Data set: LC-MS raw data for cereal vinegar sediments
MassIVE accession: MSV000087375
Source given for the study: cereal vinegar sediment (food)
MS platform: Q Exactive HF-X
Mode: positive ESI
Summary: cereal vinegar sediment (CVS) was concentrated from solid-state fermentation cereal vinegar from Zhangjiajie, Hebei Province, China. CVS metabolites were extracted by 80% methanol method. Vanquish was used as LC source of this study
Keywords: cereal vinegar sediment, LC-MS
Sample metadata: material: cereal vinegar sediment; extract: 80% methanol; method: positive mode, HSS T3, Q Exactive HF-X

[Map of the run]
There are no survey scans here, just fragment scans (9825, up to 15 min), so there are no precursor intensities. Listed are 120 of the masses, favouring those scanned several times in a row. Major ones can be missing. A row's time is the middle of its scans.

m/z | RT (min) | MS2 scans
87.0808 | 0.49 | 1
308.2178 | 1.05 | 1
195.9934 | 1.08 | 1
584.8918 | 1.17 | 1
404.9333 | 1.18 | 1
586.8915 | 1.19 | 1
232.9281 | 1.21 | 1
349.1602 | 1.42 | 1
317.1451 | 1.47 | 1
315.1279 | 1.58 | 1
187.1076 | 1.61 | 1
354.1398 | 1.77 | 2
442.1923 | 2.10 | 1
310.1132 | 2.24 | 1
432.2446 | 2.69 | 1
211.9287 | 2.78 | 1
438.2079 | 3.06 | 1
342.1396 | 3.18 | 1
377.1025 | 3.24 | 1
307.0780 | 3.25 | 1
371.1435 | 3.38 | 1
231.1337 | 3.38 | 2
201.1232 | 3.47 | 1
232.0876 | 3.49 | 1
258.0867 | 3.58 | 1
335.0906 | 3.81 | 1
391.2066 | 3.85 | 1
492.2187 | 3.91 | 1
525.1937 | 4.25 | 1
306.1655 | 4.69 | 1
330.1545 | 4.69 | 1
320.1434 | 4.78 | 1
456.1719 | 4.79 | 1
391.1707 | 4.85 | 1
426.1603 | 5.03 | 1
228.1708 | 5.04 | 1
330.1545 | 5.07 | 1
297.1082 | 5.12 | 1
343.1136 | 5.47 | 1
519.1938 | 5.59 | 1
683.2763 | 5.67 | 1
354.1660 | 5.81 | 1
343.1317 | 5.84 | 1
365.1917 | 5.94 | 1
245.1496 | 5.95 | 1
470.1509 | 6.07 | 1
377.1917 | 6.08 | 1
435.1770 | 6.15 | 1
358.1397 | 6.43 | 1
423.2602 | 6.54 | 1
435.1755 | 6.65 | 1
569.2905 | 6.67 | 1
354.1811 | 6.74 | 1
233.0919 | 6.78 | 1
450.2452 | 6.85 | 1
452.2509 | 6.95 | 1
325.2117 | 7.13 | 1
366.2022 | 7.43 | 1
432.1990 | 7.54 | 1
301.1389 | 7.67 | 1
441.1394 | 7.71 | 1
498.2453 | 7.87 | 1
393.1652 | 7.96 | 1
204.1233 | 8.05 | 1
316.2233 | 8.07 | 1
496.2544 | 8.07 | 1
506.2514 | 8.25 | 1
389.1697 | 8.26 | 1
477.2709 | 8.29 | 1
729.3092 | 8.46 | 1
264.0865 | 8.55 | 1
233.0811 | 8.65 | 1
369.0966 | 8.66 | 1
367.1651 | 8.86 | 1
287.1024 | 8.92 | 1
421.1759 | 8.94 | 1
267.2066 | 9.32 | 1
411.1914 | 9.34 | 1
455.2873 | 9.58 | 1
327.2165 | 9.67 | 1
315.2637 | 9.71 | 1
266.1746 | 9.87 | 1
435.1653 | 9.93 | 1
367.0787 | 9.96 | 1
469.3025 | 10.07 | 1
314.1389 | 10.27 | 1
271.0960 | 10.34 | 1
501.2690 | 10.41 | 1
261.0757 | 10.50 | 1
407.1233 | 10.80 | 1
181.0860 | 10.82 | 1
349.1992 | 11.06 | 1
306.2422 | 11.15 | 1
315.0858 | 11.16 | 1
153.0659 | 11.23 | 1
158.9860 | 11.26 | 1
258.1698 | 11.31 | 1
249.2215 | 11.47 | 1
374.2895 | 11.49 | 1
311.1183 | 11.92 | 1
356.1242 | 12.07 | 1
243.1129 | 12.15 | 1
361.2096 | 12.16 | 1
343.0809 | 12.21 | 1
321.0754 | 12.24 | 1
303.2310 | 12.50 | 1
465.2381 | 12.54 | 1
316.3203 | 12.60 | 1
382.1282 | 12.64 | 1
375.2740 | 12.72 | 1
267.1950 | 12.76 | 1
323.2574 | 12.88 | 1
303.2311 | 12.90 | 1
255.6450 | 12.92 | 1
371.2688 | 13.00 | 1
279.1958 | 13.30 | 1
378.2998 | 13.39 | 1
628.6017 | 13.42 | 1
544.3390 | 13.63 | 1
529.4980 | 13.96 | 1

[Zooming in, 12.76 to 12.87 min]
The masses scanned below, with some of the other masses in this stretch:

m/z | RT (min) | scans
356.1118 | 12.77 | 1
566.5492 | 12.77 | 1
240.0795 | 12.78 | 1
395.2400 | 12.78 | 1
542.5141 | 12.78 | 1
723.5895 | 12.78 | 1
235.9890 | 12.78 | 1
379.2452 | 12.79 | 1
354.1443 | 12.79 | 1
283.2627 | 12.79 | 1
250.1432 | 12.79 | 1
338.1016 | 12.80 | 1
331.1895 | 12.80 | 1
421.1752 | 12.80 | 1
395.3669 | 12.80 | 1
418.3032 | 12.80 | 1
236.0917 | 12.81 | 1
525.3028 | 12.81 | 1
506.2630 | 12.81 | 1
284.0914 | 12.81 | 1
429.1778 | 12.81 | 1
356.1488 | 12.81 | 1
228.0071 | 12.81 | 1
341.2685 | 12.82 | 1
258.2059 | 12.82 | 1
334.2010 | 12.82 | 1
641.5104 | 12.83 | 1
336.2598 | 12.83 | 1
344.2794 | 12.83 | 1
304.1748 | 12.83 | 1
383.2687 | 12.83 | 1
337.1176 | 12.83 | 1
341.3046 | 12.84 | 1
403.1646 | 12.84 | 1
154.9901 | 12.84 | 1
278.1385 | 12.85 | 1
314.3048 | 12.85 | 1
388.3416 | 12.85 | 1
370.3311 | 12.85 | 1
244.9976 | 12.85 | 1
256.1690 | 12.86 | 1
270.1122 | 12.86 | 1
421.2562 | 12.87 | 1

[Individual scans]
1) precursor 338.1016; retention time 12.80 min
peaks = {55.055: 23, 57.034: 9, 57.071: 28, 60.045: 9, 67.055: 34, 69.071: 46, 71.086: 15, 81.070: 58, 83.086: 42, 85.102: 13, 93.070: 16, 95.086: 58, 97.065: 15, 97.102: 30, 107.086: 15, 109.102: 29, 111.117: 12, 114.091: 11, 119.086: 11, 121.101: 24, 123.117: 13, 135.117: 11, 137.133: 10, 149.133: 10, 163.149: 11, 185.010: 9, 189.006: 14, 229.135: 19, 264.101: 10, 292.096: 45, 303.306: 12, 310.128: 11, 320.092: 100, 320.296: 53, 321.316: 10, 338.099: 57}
Mass differences fit H2O to 320.092. Formula candidates: C19H16NO5+ 0.63; C11H20N3O7S+ 0.23. Top candidate: [M+H]+ of C19H15NO5. Assuming C19H16NO5+: assigned ions: 320.092 C19H14NO4+, 81.070 C6H9+, 69.071 C5H9+, 67.055 C5H7+. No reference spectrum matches.

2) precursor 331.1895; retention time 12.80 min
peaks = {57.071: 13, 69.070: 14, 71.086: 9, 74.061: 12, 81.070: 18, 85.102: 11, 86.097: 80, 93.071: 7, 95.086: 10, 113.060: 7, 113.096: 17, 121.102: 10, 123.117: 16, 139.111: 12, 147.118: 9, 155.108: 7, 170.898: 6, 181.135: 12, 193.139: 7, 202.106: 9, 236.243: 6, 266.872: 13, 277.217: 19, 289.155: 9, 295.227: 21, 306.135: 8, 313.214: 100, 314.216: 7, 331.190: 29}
Small ions: 123.117 C9H15+, 113.096 C7H13O+, 86.097 C5H12N+, 81.070 C6H9+, 69.070 C5H9+. No formula scored well. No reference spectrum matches.

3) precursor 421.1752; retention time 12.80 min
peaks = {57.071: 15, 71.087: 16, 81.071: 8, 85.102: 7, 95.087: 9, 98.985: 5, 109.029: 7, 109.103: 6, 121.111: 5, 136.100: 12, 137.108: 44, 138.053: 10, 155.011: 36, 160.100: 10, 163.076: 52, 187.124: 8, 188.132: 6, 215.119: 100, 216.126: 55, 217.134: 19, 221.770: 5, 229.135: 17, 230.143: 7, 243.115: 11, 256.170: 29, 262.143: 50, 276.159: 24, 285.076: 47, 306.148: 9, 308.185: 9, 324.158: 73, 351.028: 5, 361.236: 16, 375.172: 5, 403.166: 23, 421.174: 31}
Mass differences fit H2O to 403.166. Small ions: 137.108 C8H13N2+, 109.029 C6H5O2+, 95.087 C7H11+. No formula scored well. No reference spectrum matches.

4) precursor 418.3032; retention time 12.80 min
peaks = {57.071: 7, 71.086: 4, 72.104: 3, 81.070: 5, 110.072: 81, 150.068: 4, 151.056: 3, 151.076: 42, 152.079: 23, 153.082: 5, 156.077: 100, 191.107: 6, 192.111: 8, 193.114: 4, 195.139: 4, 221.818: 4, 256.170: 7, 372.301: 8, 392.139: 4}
Small ions: 156.077 C6H10N3O2+, 110.072 C5H8N3+, 81.070 C6H9+, 57.071 C4H9+. No formula scored well. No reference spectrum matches.

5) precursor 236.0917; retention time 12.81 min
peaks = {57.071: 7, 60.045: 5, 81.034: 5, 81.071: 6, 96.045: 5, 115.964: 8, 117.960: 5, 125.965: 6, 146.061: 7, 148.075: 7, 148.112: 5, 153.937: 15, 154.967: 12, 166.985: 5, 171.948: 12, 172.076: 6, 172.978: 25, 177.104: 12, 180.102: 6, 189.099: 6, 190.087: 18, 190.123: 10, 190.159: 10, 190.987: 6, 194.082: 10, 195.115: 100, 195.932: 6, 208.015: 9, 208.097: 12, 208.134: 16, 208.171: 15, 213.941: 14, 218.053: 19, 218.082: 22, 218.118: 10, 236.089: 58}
Mass differences fit H2O to 218.082, CO to 208.097, C2H2O to 194.082, CH2O2 to 190.087. Ion formula probably C12H14NO4+.

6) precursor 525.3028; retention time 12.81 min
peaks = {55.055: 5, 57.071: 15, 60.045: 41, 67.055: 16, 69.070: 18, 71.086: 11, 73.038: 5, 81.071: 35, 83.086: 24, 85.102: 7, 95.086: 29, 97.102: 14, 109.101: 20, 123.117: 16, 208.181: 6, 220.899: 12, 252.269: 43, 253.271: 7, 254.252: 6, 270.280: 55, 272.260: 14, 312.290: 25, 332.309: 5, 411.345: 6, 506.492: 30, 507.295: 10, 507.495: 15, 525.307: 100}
Mass differences fit H2O to 507.295. Small ions: 109.101 C8H13+, 95.086 C7H11+, 83.086 C6H11+, 81.071 C6H9+, 60.045 C2H6NO+. No formula scored well. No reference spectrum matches.

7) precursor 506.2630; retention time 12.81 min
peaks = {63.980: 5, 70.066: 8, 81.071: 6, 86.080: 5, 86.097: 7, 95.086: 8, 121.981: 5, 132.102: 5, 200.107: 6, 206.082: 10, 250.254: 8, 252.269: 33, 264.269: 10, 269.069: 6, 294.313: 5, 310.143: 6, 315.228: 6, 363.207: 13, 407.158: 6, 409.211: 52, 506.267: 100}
Small ions: 132.102 C6H14NO2+, 95.086 C7H11+, 86.097 C5H12N+, 81.071 C6H9+, 70.066 C4H8N+. No formula scored well. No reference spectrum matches.

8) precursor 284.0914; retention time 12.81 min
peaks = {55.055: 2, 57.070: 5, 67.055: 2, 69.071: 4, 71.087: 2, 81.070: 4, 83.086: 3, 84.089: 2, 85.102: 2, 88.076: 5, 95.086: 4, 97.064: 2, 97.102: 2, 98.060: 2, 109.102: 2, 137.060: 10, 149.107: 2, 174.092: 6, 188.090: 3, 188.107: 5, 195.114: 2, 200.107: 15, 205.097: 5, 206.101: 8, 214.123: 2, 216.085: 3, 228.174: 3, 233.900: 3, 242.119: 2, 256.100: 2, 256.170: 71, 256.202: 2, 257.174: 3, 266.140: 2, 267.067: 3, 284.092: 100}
Ion formula probably C16H14NO4+. The call may need more than this one scan.

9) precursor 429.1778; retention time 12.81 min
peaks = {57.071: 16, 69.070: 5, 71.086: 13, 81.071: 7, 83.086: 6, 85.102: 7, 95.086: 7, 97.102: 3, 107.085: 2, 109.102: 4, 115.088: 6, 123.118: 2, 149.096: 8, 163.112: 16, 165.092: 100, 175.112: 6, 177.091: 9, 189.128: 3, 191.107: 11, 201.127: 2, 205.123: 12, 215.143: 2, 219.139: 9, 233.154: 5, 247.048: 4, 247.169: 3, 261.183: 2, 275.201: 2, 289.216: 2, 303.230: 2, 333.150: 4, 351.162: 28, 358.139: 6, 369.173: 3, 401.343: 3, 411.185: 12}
Small ions: 95.086 C7H11+, 85.102 C6H13+, 81.071 C6H9+, 71.086 C5H11+, 57.071 C4H9+. No formula scored well. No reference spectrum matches.

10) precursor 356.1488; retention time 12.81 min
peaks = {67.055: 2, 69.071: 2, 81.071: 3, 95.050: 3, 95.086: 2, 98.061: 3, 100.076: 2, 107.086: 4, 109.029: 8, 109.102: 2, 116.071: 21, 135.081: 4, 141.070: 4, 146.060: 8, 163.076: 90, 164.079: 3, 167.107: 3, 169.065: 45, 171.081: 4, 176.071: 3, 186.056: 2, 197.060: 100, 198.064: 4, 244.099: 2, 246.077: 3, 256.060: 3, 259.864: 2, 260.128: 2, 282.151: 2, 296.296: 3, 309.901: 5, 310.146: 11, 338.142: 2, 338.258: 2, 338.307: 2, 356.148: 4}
Mass differences fit CH2O2 to 310.146. Likely formula C20H21NO5 ([M+H]+, ion C20H22NO5+).

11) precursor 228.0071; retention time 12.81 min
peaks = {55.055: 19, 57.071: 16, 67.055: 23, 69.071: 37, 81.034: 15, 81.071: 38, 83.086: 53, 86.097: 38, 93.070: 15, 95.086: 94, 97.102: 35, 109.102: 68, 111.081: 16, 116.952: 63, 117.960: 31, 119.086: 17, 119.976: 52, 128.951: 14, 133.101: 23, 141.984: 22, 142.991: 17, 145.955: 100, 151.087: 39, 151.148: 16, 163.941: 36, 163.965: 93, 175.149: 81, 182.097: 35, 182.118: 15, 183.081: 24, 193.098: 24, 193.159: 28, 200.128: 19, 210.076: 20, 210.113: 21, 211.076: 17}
Small ions: 81.034 C5H5O+. No formula scored well. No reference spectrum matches.

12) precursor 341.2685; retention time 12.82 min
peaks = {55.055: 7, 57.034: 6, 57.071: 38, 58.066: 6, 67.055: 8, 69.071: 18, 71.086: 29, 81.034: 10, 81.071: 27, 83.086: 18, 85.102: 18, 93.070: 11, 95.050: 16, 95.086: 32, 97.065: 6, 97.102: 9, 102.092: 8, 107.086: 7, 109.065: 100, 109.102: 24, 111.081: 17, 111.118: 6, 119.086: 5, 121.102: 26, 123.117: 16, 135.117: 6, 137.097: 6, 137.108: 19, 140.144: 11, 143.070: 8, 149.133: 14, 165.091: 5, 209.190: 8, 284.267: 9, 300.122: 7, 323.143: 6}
Ion formula C20H37O4+; adduct and structure open.

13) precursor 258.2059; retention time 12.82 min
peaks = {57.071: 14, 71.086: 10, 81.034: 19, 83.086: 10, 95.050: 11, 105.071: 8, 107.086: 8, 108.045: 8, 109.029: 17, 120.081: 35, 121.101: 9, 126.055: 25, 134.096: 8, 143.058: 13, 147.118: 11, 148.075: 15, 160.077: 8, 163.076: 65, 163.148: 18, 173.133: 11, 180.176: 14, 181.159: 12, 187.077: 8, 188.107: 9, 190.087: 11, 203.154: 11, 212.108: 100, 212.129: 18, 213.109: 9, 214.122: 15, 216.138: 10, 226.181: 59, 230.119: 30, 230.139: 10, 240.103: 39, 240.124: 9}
Mass differences fit CH4O to 226.181. Ion formula probably C14H28NO3+. This ion alone may not settle the call.

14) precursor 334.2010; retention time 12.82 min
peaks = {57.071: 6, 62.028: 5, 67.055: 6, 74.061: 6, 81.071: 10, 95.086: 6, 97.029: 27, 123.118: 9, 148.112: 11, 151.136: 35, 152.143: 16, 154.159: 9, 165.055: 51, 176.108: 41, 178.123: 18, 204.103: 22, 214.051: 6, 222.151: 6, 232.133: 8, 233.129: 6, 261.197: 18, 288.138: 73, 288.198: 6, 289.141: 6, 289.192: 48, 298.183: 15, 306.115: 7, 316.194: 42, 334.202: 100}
Mass differences fit 2 H2O to 298.183. Likely formula C19H27NO4 ([M+H]+, ion C19H28NO4+).

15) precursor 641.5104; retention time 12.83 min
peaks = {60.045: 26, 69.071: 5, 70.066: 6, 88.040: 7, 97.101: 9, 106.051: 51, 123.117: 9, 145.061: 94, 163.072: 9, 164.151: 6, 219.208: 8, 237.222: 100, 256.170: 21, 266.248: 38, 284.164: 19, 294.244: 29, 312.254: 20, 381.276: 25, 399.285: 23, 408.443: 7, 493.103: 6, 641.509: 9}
Likely formula C36H68N2O7 ([M+H]+, ion C36H69N2O7+). Class: Carboxylic acids and derivatives.
Ranked candidates for C36H68N2O7 [M+H]+:
  CC(C)CCCCCCCCCCCC(=O)OC(CCCCCCCCCCC(C)C)CC(=O)NCC(=O)NC(CO)C(=O)O: 0.10
  Topostin D (D640), CCCCCCCCCCCCCC(CC(=O)NCC(=O)NC(CO)C(=O)O)OC(=O)CCCCCCCCCCCC(C)C: 0.08
  something else: 0.82

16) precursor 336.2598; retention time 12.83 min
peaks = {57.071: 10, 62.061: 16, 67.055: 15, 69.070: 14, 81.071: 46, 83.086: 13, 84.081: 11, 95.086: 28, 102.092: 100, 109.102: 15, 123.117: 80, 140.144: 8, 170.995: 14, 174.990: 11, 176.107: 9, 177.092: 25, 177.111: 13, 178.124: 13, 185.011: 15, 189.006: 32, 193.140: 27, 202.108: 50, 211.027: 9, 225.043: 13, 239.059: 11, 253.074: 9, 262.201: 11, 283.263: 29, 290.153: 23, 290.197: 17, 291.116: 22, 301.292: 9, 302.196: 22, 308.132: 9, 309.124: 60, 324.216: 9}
Small ions: 123.117 C9H15+, 102.092 C5H12NO+, 95.086 C7H11+, 81.071 C6H9+, 62.061 C2H8NO+. No formula scored well. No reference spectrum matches.

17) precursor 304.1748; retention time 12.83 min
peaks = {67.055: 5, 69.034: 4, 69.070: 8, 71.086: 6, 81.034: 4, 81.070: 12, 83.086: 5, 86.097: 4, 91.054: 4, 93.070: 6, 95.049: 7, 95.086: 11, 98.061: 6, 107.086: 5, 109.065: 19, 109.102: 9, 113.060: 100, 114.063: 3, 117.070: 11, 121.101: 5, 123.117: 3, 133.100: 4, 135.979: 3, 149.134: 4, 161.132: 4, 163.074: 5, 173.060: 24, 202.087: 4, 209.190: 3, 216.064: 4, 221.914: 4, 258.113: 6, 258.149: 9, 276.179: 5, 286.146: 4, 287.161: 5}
Peaks explained: 173.060 C11H9O2+, 113.060 C6H9O2+, 109.065 C7H9O+. Ion formula probably C14H26NO6+.
Ranked candidates for C14H22O6 [M+NH4]+:
  C=C(C)C(=O)OCCOCCOCCOC(=O)C(=C)C: 0.45
  something else: 0.55

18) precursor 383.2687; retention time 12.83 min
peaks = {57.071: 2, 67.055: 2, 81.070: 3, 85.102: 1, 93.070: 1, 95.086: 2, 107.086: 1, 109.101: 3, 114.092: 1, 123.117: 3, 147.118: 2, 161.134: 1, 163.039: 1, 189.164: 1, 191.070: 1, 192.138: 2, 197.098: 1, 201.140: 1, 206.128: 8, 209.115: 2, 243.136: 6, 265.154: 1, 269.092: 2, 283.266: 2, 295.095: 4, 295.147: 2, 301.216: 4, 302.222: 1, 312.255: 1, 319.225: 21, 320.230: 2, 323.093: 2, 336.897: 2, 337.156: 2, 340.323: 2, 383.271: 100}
Small ions: 147.118 C11H15+, 123.117 C9H15+, 109.101 C8H13+, 95.086 C7H11+, 81.070 C6H9+. No formula scored well. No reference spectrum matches.

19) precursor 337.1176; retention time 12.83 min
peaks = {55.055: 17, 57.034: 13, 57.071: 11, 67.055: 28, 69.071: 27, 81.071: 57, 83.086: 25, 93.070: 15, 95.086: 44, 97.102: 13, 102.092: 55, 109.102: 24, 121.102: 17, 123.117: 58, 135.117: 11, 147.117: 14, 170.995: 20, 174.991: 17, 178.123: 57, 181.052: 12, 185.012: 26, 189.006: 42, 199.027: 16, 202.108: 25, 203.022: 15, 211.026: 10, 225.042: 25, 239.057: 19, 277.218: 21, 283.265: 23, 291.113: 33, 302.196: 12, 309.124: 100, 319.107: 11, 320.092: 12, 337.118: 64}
Mass differences fit NH3 to 320.092, CO to 309.124, CH2O2 to 291.113. Formula candidates: C19H17N2O4+ 0.55; C11H21N4O6S+ 0.35. Top candidate: [M+H]+ of C19H16N2O4. Assuming C19H17N2O4+: assigned ions: 309.124 C18H17N2O3+, 81.071 C6H9+. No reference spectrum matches.

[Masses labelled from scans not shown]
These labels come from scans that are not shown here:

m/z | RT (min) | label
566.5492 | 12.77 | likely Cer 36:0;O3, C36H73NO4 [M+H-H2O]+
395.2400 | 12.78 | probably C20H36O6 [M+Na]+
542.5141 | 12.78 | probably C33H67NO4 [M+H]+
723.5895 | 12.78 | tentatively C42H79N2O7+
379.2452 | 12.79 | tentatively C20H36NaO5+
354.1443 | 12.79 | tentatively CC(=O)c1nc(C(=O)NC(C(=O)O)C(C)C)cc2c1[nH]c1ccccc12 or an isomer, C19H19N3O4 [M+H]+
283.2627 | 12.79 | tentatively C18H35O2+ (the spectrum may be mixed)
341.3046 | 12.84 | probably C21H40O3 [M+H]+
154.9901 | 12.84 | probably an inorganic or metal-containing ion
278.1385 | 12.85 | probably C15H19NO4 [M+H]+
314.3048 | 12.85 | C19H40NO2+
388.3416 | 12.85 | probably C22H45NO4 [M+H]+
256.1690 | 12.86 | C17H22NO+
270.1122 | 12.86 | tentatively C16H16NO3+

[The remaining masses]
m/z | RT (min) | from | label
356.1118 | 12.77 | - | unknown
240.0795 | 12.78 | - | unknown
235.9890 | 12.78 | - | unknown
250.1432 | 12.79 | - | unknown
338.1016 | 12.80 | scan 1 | unknown
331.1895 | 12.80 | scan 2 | unknown
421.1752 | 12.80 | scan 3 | unknown
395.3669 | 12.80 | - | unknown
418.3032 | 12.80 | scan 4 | unknown
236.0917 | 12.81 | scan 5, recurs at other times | tentatively C12H14NO4+ (perhaps background, or a peak's tail)
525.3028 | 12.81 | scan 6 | unknown
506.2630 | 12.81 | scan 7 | unknown
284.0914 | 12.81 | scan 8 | tentatively C16H14NO4+
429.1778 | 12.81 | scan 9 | unknown
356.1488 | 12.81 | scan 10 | probably C20H21NO5 [M+H]+
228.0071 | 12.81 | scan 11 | unknown
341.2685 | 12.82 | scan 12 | C20H37O4+
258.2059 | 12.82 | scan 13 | tentatively C14H28NO3+
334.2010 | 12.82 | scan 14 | probably C19H27NO4 [M+H]+
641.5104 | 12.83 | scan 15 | probably C36H68N2O7 [M+H]+
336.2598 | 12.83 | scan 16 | unknown
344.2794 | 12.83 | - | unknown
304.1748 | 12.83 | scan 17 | tentatively C14H26NO6+
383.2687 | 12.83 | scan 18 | unknown
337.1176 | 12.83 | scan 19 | unknown
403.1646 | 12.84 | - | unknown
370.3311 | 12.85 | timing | probably [M+H-H2O]+ of the molecule that gives 388.3416 (C22H45NO4)
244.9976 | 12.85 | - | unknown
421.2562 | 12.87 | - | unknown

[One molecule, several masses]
- At 12.85 min, 2 masses probably come from one molecule, C22H45NO4: 388.3416 [M+H]+ and 370.3311 [M+H-H2O]+.